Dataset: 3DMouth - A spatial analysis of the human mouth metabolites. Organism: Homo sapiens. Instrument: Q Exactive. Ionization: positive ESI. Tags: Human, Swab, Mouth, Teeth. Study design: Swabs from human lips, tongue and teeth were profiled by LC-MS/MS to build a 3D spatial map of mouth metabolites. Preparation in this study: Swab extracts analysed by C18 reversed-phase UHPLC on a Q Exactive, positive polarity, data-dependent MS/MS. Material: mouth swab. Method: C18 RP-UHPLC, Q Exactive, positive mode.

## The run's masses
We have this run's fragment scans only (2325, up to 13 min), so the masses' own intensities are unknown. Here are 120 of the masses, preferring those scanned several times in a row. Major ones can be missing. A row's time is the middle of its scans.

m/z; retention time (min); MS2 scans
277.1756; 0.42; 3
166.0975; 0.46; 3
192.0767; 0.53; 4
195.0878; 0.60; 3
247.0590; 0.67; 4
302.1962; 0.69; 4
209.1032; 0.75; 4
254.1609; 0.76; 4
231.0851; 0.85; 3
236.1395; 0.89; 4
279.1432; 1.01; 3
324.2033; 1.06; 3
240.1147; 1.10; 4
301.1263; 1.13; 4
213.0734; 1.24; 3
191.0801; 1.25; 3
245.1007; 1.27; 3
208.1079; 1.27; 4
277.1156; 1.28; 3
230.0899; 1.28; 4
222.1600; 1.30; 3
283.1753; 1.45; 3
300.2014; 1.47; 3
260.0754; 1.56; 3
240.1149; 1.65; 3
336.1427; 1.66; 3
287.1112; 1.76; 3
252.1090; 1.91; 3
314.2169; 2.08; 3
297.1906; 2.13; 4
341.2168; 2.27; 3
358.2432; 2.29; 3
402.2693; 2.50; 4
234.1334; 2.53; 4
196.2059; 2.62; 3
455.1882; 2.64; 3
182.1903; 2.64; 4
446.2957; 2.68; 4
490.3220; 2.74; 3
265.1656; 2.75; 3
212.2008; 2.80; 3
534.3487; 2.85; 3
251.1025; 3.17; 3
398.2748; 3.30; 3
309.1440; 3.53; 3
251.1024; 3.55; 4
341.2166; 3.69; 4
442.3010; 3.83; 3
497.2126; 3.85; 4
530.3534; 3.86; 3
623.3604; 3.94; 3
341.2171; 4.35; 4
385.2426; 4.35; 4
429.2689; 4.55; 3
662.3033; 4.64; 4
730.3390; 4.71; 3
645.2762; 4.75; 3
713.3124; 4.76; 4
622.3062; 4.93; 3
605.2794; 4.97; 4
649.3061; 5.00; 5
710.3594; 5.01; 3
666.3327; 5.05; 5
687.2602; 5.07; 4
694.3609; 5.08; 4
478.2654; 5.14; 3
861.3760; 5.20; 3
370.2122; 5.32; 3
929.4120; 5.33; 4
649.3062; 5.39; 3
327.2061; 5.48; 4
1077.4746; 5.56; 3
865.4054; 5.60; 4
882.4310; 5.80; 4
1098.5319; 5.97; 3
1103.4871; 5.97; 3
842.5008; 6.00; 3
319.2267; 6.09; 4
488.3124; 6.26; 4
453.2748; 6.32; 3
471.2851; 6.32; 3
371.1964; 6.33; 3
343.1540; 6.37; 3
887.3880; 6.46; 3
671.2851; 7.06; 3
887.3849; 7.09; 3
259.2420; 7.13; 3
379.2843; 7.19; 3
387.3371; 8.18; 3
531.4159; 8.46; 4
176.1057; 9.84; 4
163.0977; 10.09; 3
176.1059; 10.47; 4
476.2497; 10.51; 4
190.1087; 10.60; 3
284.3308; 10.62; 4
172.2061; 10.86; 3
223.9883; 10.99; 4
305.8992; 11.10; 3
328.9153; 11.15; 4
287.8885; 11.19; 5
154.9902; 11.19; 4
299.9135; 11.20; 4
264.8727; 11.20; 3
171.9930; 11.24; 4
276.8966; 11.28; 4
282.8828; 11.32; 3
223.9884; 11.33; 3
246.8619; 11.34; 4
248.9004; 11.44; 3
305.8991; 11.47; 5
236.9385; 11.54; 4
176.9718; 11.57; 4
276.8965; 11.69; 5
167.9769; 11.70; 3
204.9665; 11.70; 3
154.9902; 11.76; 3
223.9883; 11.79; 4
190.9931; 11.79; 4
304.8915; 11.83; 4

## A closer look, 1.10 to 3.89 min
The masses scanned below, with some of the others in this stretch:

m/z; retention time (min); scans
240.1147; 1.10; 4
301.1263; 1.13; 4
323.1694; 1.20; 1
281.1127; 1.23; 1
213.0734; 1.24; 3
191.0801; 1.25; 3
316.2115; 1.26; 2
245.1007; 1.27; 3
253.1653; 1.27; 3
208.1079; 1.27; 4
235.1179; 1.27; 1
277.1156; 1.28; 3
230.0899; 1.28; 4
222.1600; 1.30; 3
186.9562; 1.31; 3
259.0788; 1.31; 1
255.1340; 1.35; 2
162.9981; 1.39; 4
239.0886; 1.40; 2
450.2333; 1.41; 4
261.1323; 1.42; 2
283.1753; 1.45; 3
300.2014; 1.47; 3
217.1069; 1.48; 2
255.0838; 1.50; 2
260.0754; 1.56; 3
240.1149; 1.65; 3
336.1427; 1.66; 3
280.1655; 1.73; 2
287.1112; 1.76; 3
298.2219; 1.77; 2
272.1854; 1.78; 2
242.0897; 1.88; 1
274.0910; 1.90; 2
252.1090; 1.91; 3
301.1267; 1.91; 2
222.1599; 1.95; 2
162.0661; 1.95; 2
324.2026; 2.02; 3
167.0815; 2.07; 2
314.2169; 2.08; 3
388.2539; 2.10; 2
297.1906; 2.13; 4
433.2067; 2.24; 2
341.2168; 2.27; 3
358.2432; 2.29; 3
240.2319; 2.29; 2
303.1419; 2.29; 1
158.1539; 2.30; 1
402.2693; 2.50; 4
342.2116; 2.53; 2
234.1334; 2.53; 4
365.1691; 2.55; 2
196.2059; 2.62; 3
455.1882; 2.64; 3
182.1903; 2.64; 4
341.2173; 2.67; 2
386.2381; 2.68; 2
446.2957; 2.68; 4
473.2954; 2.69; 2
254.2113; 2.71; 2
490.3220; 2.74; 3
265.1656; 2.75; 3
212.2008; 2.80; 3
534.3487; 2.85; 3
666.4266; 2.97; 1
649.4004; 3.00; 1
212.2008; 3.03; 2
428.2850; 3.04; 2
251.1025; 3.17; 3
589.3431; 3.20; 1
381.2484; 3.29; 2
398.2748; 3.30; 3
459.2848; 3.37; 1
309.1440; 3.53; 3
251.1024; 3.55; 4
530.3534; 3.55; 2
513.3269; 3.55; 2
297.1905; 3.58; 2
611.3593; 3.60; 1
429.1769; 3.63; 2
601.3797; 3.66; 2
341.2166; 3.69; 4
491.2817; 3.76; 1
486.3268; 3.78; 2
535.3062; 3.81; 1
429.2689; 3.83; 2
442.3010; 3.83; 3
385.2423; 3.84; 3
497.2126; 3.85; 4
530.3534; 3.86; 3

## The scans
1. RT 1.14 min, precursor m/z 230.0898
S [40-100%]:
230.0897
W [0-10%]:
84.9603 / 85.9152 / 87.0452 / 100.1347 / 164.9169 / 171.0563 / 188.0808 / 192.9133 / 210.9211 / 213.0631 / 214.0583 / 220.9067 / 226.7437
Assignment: Composition C10H13N3NaO2+; not identified further. This ion alone may not settle the call. Confidence 0.94.

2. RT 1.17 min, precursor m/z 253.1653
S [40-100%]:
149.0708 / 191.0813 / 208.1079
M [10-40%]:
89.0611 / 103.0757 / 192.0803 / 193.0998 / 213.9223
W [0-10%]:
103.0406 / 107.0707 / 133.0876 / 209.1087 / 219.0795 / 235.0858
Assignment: Composition C11H25O6+; not identified further. This scan alone may not settle the call. Much of the strong signal is not assigned to this ion.

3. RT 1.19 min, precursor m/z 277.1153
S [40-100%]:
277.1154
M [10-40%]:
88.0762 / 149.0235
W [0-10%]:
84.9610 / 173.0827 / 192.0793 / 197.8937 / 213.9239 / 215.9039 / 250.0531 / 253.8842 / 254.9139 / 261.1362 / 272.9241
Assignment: [M+Na]+ of C12H18N2O4; a weak lead is Cc1ccc(NC(=O)OCCOCCO)cc1N or something close to it. Confidence 0.50. Class: Benzene and substituted derivatives. This ion alone may not settle the call.

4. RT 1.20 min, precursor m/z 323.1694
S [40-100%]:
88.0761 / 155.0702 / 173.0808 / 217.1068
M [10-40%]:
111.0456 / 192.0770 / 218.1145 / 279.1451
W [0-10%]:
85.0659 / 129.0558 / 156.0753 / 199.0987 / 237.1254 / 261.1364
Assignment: Tentative composition C14H27O8+. Confidence 0.89.

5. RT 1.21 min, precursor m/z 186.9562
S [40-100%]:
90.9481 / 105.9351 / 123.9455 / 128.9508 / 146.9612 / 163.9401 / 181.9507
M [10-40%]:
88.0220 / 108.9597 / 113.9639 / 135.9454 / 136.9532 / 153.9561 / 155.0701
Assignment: Likely inorganic or metal-containing ion. Confidence 0.80.

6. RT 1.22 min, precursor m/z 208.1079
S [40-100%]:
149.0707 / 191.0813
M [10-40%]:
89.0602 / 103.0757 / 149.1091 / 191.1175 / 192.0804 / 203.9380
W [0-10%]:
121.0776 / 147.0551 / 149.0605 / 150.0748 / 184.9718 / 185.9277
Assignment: Tentative composition C10H14N3O2+. Confidence 0.89.

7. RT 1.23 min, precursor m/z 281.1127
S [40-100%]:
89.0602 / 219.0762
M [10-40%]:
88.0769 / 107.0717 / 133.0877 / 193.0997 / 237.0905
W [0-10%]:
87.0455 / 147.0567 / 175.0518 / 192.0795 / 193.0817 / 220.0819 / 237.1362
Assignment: Tentative composition C13H17N2O5+. This scan alone may not settle the call. Confidence 0.72.
Structure candidates for C13H18N2O6 [M+H-H2O]+, most likely first:
- Cc1ccc(NC(=O)OCCO)cc1NC(=O)OCCO: 0.16
- none of these: 0.84

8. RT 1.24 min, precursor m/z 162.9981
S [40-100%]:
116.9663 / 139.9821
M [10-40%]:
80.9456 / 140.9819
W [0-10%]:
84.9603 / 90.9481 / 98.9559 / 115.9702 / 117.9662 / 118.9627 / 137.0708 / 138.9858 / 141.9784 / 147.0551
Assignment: Likely inorganic or metal-containing ion. Confidence 0.80.

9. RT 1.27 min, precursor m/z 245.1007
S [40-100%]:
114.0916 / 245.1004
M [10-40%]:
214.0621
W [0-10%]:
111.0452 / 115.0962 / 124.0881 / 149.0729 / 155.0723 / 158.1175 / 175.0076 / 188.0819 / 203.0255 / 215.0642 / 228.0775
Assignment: Tentative composition C10H14N4NaO2+. This scan alone may not settle the call. Confidence 0.80.

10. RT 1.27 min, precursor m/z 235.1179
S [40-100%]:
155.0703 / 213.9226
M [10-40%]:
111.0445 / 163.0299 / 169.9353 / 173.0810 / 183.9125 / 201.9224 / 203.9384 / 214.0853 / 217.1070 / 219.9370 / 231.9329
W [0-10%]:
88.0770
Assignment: Assigned ions: 217.1070 C10H17O5+, 173.0810 C8H13O4+, 111.0445 C6H7O2+. Likely formula C10H18O6 ([M+H]+, ion C10H19O6+). Much of the strong signal is not assigned to this ion.

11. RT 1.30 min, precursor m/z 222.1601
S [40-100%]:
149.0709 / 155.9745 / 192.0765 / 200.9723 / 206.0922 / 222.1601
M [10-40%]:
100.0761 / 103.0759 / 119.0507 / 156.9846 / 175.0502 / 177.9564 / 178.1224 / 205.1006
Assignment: Likely formula C12H19N3O ([M+H]+, ion C12H20N3O+). Much of the strong signal is not assigned to this ion.

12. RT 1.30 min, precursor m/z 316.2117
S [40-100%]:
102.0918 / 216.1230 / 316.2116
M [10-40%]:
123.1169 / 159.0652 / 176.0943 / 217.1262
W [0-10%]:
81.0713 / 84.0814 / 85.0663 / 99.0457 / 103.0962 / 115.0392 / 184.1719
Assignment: Peaks explained: 216.1230 C10H18NO4+, 159.0652 C7H11O4+, 102.0918 C5H12NO+. Tentatively COC(=O)CCC(=O)OCCN1C(C)(C)CC(O)CC1(C)C (C16H29NO5, [M+H]+). Confidence 0.64.
Structure candidates for C16H29NO5 [M+H]+, most likely first:
- COC(=O)CCC(=O)OCCN1C(C)(C)CC(O)CC1(C)C: 0.64
- C=C(CC(=O)OC)OOCCN1C(C)(C)CC(O)CC1(C)C: 0.06
- COC(=O)CCC(=O)OCCN1C(C)(C)CCC(O)C1(C)C: 0.03
- none of these: 0.27

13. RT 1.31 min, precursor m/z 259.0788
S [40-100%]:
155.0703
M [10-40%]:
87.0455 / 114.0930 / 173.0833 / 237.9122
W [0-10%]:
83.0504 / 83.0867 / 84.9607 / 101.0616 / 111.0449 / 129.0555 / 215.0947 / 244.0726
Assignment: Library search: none. No confident formula. Fragments with one fitting formula: 129.0555 C6H9O3+.

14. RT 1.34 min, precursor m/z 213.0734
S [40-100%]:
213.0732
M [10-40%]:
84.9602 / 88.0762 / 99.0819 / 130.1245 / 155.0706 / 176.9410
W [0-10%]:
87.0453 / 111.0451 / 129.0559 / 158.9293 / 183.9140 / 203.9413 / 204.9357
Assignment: Tentative composition C8H14NaO5+. This scan alone may not settle the call.

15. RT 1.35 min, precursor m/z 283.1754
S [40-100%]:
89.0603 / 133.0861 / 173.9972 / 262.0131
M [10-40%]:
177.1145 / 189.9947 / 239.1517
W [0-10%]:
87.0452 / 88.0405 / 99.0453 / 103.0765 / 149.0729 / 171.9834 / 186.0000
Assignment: Assigned ions: 103.0765 C5H11O2+, 89.0603 C4H9O2+, 87.0452 C4H7O2+. Tentatively Hexaethylene glycol, OCCOCCOCCOCCOCCOCCO (C12H26O7, [M+H]+). Confidence 0.68. Class: Organooxygen compounds.
Structure candidates for C12H26O7 [M+H]+, most likely first:
- Hexaethylene glycol, OCCOCCOCCOCCOCCOCCO: 0.68
- none of these: 0.32

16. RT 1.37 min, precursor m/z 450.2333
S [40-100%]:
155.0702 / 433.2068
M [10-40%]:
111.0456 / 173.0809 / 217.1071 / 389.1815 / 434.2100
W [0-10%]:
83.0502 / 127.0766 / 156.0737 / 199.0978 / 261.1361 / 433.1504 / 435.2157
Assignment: Assigned ions: 433.2068 C20H33O10+, 217.1071 C10H17O5+, 173.0809 C8H13O4+. [M+NH4]+ of C20H32O10, probably 1,4,7,14,17,20-hexaoxacyclohexacosane-8,13,21,26-tetrone, O=C1CCCCC(=O)OCCOCCOC(=O)CCCCC(=O)OCCOCCO1. Confidence 0.74. Class: Carboxylic acids and derivatives.
Structure candidates for C20H32O10 [M+NH4]+, most likely first:
- 1,4,7,14,17,20-hexaoxacyclohexacosane-8,13,21,26-tetrone, O=C1CCCCC(=O)OCCOCCOC(=O)CCCCC(=O)OCCOCCO1: 0.74
- none of these: 0.26

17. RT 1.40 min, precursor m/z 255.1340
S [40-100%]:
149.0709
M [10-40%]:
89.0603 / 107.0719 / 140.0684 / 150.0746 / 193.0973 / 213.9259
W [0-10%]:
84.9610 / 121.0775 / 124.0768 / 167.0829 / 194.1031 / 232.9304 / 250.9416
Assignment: This mass peaks at the same time as that of scan 3, and the two masses fit one molecule, C12H18N2O4, as [M+Na]+ there and [M+H]+ here. That would make the ion C12H19N2O4+.
Structure candidates for C12H18N2O4 [M+H]+, most likely first:
- Cc1ccc(NC(=O)OCCOCCO)cc1N: 0.11
- Cc1ccc(N)cc1NC(=O)OCCOCCO: 0.08
- none of these: 0.81

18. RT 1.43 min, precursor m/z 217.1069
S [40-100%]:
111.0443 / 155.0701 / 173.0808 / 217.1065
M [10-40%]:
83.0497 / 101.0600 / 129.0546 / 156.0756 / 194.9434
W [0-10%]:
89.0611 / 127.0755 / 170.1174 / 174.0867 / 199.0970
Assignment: Assigned product ions: 173.0808 C8H13O4+, 129.0546 C6H9O3+, 111.0443 C6H7O2+. Tentatively Lactone G (AA-DEG), O=C1CCCCC(=O)OCCOCCO1 (C10H16O5, [M+H]+). Confidence 0.62.
Structure candidates for C10H16O5 [M+H]+, most likely first:
- Lactone G (AA-DEG), O=C1CCCCC(=O)OCCOCCO1: 0.62
- none of these: 0.38

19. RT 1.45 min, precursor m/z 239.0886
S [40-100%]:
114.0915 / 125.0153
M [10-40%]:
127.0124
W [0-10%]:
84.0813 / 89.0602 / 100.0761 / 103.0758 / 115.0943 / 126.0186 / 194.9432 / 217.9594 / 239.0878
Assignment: Composition C10H16NaO5+; not identified further. This ion alone may not settle the call. Much of the strong signal is not assigned to this ion.

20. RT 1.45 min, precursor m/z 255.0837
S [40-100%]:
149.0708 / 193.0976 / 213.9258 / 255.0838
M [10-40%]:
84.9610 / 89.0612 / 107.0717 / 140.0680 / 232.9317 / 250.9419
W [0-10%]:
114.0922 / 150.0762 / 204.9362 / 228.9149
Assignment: Tentative composition C10H16NaO6+. This ion alone may not settle the call. Much of the strong signal is not assigned to this ion.

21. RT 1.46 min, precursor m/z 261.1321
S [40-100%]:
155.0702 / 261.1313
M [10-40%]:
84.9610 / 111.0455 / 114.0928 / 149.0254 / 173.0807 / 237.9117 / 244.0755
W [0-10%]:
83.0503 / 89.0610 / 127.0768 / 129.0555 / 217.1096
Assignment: Reads as magnesium adduct ion (MgC12H19N3O2+). Confidence 0.65.

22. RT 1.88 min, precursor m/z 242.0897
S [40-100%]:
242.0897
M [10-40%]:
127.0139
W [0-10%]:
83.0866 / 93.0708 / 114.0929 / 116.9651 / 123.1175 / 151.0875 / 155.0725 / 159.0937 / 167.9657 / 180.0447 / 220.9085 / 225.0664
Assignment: Composition C11H13N3NaO2+; not identified further. This ion alone may not settle the call. Confidence 0.98.

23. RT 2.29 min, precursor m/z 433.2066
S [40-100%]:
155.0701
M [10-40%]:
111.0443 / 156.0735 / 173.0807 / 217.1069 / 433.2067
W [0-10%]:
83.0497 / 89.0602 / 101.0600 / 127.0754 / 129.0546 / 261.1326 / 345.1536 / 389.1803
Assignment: Tentatively 1,4,7,14,17,20-hexaoxacyclohexacosane-8,13,21,26-tetrone, O=C1CCCCC(=O)OCCOCCOC(=O)CCCCC(=O)OCCOCCO1 (C20H32O10, [M+H]+). Confidence 0.67. Class: Carboxylic acids and derivatives.
Structure candidates for C20H32O10 [M+H]+, most likely first:
- 1,4,7,14,17,20-hexaoxacyclohexacosane-8,13,21,26-tetrone, O=C1CCCCC(=O)OCCOCCOC(=O)CCCCC(=O)OCCOCCO1: 0.67
- none of these: 0.33

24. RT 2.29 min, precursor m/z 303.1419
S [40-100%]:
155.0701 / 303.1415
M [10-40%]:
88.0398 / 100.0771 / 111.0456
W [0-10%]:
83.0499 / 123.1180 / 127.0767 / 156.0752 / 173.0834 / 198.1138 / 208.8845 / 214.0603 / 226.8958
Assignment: Likely formula C12H24O7 ([M+Na]+, ion C12H24NaO7+). This ion alone may not settle the call. Confidence 0.82.

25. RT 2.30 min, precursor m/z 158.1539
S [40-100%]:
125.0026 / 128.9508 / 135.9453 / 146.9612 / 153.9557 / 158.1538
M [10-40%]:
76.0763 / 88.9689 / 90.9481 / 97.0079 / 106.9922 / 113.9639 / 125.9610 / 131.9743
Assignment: Likely formula C9H19NO ([M+H]+, ion C9H20NO+). Much of the strong signal is not assigned to this ion.

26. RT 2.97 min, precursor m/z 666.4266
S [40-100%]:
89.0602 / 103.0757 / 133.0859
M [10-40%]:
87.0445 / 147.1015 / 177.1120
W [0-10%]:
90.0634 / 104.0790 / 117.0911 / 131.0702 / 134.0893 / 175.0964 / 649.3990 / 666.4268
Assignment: Assigned product ions: 147.1015 C7H15O3+, 103.0757 C5H11O2+, 89.0602 C4H9O2+. [M+NH4]+ of C29H60O15, probably COCCOCCOCCOCCOCCOCCOCCOCCOCCOCCOCCOCCOCCOCCO. Confidence 0.72. Class: Organooxygen compounds.
Structure candidates for C29H60O15 [M+NH4]+, most likely first:
- COCCOCCOCCOCCOCCOCCOCCOCCOCCOCCOCCOCCOCCOCCO: 0.72
- none of these: 0.28

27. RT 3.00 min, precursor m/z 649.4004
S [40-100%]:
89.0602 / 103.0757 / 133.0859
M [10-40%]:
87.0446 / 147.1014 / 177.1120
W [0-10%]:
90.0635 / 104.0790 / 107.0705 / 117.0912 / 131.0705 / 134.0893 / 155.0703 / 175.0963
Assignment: Appears at about the same time as scan 26, and together they fit one molecule, C29H60O15, as [M+NH4]+ there and [M+H]+ here. Assigned ions: 147.1014 C7H15O3+, 103.0757 C5H11O2+, 89.0602 C4H9O2+. [M+H]+ of C29H60O15; a weak lead is COCCOCCOCCOCCOCCOCCOCCOCCOCCOCCOCCOCCOCCOCCO or something close to it. Confidence 0.52.
Structure candidates for C29H60O15 [M+H]+, most likely first:
- COCCOCCOCCOCCOCCOCCOCCOCCOCCOCCOCCOCCOCCOCCO: 0.40
- none of these: 0.60

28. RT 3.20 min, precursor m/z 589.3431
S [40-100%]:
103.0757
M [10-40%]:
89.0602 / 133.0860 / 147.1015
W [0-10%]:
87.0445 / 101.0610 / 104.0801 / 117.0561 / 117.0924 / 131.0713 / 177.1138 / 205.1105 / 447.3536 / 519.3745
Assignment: Likely formula C26H52O14 ([M+H]+, ion C26H53O14+). Confidence 0.99. Class: Carboxylic acids and derivatives.
Structure candidates for C26H52O14 [M+H]+, most likely first:
- COCCOCCOCCOCCOCCOCCOCCOCCOCCOCCOCCOCCC(=O)O: 0.38
- COCCOCCOCCOCCOCCOCCOCCOCCOCCOCCOCCOCC(=O)OC: 0.18
- none of these: 0.44

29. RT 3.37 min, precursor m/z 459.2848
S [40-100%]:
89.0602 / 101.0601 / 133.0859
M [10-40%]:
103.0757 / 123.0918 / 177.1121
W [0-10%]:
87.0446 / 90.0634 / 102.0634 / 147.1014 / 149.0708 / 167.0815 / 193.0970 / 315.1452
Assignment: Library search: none. No confident formula. Fragments with one fitting formula: 123.0918 C7H11N2+, 89.0602 C4H9O2+, 87.0446 C4H7O2+. Often a marker: 89.0602 (polyethylene glycol unit); isomers are possible.

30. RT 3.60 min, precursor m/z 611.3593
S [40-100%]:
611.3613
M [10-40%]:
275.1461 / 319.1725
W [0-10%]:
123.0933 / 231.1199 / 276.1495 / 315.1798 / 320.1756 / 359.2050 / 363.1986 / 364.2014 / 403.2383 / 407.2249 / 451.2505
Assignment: Likely formula C27H56O13 ([M+Na]+, ion C27H56NaO13+). Confidence 0.82. Class: Organooxygen compounds. This ion alone may not settle the call.

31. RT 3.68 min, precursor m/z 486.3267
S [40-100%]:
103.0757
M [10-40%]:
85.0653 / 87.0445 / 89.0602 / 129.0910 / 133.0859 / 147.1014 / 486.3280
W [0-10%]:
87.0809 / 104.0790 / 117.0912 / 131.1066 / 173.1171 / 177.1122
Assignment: Peaks explained: 147.1014 C7H15O3+, 103.0757 C5H11O2+, 89.0602 C4H9O2+, 87.0445 C4H7O2+. Tentatively C=CCOCCOCCOCCOCCOCCOCCOCCOCCOCCOC (C22H44O10, [M+NH4]+). Confidence 0.61. Class: Organooxygen compounds.
Structure candidates for C22H44O10 [M+NH4]+, most likely first:
- C=CCOCCOCCOCCOCCOCCOCCOCCOCCOCCOC: 0.61
- none of these: 0.39

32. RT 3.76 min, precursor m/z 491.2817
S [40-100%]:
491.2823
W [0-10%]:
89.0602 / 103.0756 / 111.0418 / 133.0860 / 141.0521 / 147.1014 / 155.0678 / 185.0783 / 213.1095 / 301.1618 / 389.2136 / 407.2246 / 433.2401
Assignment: Comes out with scan 31, and together they fit one molecule, C22H44O10, as [M+NH4]+ there and [M+Na]+ here. The ion is then C22H44NaO10+.
Structure candidates for C22H44O10 [M+Na]+, most likely first:
- C=CCOCCOCCOCCOCCOCCOCCOCCOCCOCCOC: 0.15
- none of these: 0.85

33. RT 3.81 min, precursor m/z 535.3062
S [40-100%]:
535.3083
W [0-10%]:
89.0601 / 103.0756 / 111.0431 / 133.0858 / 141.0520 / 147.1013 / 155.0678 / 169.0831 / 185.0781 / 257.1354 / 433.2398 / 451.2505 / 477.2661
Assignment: Likely formula C24H48O11 ([M+Na]+, ion C24H48NaO11+). Confidence 1.00. Class: Organooxygen compounds.
Structure candidates for C24H48O11 [M+Na]+, most likely first:
- C=CCOCCOCCOCCOCCOCCOCCOCCOCCOCCOCCOC: 0.18
- none of these: 0.82

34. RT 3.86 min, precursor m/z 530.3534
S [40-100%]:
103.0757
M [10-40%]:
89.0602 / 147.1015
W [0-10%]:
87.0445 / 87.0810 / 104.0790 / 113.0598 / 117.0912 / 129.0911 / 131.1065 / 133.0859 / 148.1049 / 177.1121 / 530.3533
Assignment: Appears at about the same time as scan 33, and the two masses fit one molecule, C24H48O11, as [M+Na]+ there and [M+NH4]+ here. Fragments: 147.1015 C7H15O3+, 103.0757 C5H11O2+. Tentatively C=CCOCCOCCOCCOCCOCCOCCOCCOCCOCCOCCOC (C24H48O11, [M+NH4]+). Confidence 0.55. Class: Organooxygen compounds.
Structure candidates for C24H48O11 [M+NH4]+, most likely first:
- C=CCOCCOCCOCCOCCOCCOCCOCCOCCOCCOCCOC: 0.55
- C=COCCCOCCOCCOCCOCCOCCOCCOCCOCCOCCOC: 0.03
- none of these: 0.42

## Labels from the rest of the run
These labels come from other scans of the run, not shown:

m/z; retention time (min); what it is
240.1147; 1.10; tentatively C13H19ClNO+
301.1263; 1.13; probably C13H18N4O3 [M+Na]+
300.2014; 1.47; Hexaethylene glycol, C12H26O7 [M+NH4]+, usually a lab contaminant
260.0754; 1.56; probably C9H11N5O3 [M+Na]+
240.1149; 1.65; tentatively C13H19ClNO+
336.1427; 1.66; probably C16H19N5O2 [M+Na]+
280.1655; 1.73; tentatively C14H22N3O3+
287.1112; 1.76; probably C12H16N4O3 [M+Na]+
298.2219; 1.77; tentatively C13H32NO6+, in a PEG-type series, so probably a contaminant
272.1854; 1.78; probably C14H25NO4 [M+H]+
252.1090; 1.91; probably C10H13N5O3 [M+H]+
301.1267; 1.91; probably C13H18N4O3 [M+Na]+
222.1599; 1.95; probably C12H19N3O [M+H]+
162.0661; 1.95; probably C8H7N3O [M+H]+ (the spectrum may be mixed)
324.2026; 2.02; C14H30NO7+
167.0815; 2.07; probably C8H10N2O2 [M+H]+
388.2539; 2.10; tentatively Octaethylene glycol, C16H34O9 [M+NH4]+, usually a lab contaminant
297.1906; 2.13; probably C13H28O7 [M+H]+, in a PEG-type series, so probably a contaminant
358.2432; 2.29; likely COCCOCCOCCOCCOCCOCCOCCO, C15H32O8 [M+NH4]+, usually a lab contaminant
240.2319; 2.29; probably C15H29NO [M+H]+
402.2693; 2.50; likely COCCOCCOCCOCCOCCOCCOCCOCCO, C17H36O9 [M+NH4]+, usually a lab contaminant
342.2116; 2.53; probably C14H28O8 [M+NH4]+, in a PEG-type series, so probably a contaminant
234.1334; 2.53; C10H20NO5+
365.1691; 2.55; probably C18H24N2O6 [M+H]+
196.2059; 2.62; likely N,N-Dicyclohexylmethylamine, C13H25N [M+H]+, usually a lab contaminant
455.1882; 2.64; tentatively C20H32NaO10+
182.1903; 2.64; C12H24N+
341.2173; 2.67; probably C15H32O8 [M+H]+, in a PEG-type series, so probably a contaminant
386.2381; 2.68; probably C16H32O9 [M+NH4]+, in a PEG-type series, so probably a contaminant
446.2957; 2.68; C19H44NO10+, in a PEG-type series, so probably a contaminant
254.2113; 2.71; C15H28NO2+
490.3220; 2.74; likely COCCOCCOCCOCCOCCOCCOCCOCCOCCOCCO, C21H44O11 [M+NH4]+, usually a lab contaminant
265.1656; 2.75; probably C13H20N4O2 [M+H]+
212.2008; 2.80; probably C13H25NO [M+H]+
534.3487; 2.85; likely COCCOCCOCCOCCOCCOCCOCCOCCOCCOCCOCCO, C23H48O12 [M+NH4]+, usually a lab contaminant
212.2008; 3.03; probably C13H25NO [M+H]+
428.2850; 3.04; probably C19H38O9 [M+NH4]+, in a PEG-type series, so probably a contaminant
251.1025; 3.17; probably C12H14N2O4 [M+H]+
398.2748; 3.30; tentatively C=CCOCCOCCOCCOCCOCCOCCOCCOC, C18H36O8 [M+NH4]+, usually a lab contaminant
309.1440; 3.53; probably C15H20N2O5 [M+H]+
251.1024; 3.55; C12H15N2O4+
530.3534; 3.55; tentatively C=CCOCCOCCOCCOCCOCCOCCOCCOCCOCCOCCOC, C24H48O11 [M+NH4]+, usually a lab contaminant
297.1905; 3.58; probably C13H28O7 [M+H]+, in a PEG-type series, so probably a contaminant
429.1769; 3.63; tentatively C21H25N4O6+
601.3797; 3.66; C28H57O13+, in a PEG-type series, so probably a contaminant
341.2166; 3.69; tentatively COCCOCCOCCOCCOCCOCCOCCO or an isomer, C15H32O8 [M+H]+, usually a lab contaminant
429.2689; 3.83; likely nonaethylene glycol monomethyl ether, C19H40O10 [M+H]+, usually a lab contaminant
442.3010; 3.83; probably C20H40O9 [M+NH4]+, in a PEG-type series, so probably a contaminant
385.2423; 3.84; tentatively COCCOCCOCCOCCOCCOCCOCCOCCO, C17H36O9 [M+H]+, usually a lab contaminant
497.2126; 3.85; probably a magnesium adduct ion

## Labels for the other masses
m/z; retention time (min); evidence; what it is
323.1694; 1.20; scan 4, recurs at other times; tentatively C14H27O8+ (perhaps background, or a peak's tail)
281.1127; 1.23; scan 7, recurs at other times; tentatively C13H17N2O5+ (perhaps background, or a peak's tail)
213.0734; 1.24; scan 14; tentatively C8H14NaO5+, in a PEG-type series, so probably a contaminant
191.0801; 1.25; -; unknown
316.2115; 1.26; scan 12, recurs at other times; tentatively COC(=O)CCC(=O)OCCN1C(C)(C)CC(O)CC1(C)C, C16H29NO5 [M+H]+, usually a lab contaminant (perhaps background, or a peak's tail)
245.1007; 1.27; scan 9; tentatively C10H14N4NaO2+
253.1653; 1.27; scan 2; probably C11H25O6+ (the spectrum may be mixed)
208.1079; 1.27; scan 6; tentatively C10H14N3O2+
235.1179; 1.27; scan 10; probably C10H18O6 [M+H]+ (the spectrum may be mixed)
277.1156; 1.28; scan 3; tentatively Cc1ccc(NC(=O)OCCOCCO)cc1N or an isomer, C12H18N2O4 [M+Na]+
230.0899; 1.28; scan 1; probably C10H13N3NaO2+
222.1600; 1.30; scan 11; probably C12H19N3O [M+H]+ (the spectrum may be mixed)
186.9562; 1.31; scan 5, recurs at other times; probably an inorganic or metal-containing ion (perhaps background, or a peak's tail)
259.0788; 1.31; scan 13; unknown
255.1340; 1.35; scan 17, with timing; probably [M+H]+ of the molecule that gives 277.1156 (tentatively Cc1ccc(NC(=O)OCCOCCO)cc1N or an isomer)
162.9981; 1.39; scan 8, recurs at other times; probably an inorganic or metal-containing ion (perhaps background, or a peak's tail)
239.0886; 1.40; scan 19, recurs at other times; probably C10H16NaO5+ (the spectrum may be mixed) (perhaps background, or a peak's tail)
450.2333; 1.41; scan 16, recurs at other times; likely 1,4,7,14,17,20-hexaoxacyclohexacosane-8,13,21,26-tetrone, C20H32O10 [M+NH4]+, usually a lab contaminant (perhaps background, or a peak's tail)
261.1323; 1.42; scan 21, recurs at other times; probably a magnesium adduct ion (perhaps background, or a peak's tail)
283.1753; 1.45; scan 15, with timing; probably [M+H]+ of the molecule that gives 300.2014 (Hexaethylene glycol), usually a lab contaminant
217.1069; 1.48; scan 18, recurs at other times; tentatively Lactone G (AA-DEG), C10H16O5 [M+H]+, usually a lab contaminant (perhaps background, or a peak's tail)
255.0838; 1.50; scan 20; tentatively C10H16NaO6+ (the spectrum may be mixed)
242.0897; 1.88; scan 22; probably C11H13N3NaO2+
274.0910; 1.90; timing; probably [M+Na]+ of the molecule that gives 252.1090 (C10H13N5O3)
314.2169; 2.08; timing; probably [M+NH4]+ of the molecule that gives 297.1906 (C13H28O7), in a PEG-type series, so probably a contaminant
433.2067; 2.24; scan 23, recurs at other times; tentatively 1,4,7,14,17,20-hexaoxacyclohexacosane-8,13,21,26-tetrone, C20H32O10 [M+H]+, usually a lab contaminant (perhaps background, or a peak's tail)
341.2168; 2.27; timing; probably [M+H]+ of the molecule that gives 358.2432 (likely COCCOCCOCCOCCOCCOCCOCCO), usually a lab contaminant
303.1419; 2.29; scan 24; probably C12H24O7 [M+Na]+
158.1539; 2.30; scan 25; probably C9H19NO [M+H]+ (the spectrum may be mixed)
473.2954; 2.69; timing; probably [M+H]+ of the molecule that gives 490.3220 (likely COCCOCCOCCOCCOCCOCCOCCOCCOCCOCCO), usually a lab contaminant
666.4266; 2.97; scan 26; likely COCCOCCOCCOCCOCCOCCOCCOCCOCCOCCOCCOCCOCCOCCO, C29H60O15 [M+NH4]+, usually a lab contaminant
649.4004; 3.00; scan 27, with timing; probably [M+H]+ of the molecule that gives 666.4266 (likely COCCOCCOCCOCCOCCOCCOCCOCCOCCOCCOCCOCCOCCOCCO), usually a lab contaminant
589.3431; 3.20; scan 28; probably C26H52O14 [M+H]+
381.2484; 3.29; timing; probably [M+H]+ of the molecule that gives 398.2748 (tentatively C=CCOCCOCCOCCOCCOCCOCCOCCOC), usually a lab contaminant
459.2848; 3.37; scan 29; unknown
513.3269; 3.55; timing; probably [M+H]+ of the molecule that gives 530.3534 (tentatively C=CCOCCOCCOCCOCCOCCOCCOCCOCCOCCOCCOC), usually a lab contaminant
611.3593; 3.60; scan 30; probably C27H56O13 [M+Na]+
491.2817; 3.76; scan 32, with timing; probably [M+Na]+ of the molecule that gives 486.3268 (tentatively C=CCOCCOCCOCCOCCOCCOCCOCCOCCOCCOC), usually a lab contaminant
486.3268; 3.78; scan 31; tentatively C=CCOCCOCCOCCOCCOCCOCCOCCOCCOCCOC, C22H44O10 [M+NH4]+, usually a lab contaminant
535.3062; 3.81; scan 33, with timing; probably [M+Na]+ of the molecule that gives 530.3534 (tentatively C=CCOCCOCCOCCOCCOCCOCCOCCOCCOCCOCCOC), usually a lab contaminant
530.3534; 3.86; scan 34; tentatively C=CCOCCOCCOCCOCCOCCOCCOCCOCCOCCOCCOC, C24H48O11 [M+NH4]+, usually a lab contaminant

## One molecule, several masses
- At 1.28 min, 2 masses probably come from one molecule, tentatively Cc1ccc(NC(=O)OCCOCCO)cc1N or an isomer (C12H18N2O4): 277.1156 [M+Na]+ and 255.1340 [M+H]+.
- At 1.47 min, 2 masses probably come from one molecule, Hexaethylene glycol (C12H26O7), usually a lab contaminant: 300.2014 [M+NH4]+ and 283.1753 [M+H]+.
- At 1.91 min, 2 masses probably come from one molecule, C10H13N5O3: 252.1090 [M+H]+ and 274.0910 [M+Na]+.
- At 2.13 min, 2 masses probably come from one molecule, C13H28O7, in a PEG-type series, so probably a contaminant: 297.1906 [M+H]+ and 314.2169 [M+NH4]+.
- At 2.29 min, 2 masses probably come from one molecule, likely COCCOCCOCCOCCOCCOCCOCCO (C15H32O8), usually a lab contaminant: 358.2432 [M+NH4]+ and 341.2168 [M+H]+.
- At 2.74 min, 2 masses probably come from one molecule, likely COCCOCCOCCOCCOCCOCCOCCOCCOCCOCCO (C21H44O11), usually a lab contaminant: 490.3220 [M+NH4]+ and 473.2954 [M+H]+.
- At 2.97 min, 2 masses probably come from one molecule, likely COCCOCCOCCOCCOCCOCCOCCOCCOCCOCCOCCOCCOCCOCCO (C29H60O15), usually a lab contaminant: 666.4266 [M+NH4]+ and 649.4004 [M+H]+.
- At 3.30 min, 2 masses probably come from one molecule, tentatively C=CCOCCOCCOCCOCCOCCOCCOCCOC (C18H36O8), usually a lab contaminant: 398.2748 [M+NH4]+ and 381.2484 [M+H]+.
- At 3.55 min, 2 masses probably come from one molecule, tentatively C=CCOCCOCCOCCOCCOCCOCCOCCOCCOCCOCCOC (C24H48O11), usually a lab contaminant: 530.3534 [M+NH4]+ and 513.3269 [M+H]+.
- At 3.78 min, 2 masses probably come from one molecule, tentatively C=CCOCCOCCOCCOCCOCCOCCOCCOCCOCCOC (C22H44O10), usually a lab contaminant: 486.3268 [M+NH4]+ and 491.2817 [M+Na]+.
- At 3.86 min, 2 masses probably come from one molecule, tentatively C=CCOCCOCCOCCOCCOCCOCCOCCOCCOCCOCCOC (C24H48O11), usually a lab contaminant: 530.3534 [M+NH4]+ and 535.3062 [M+Na]+.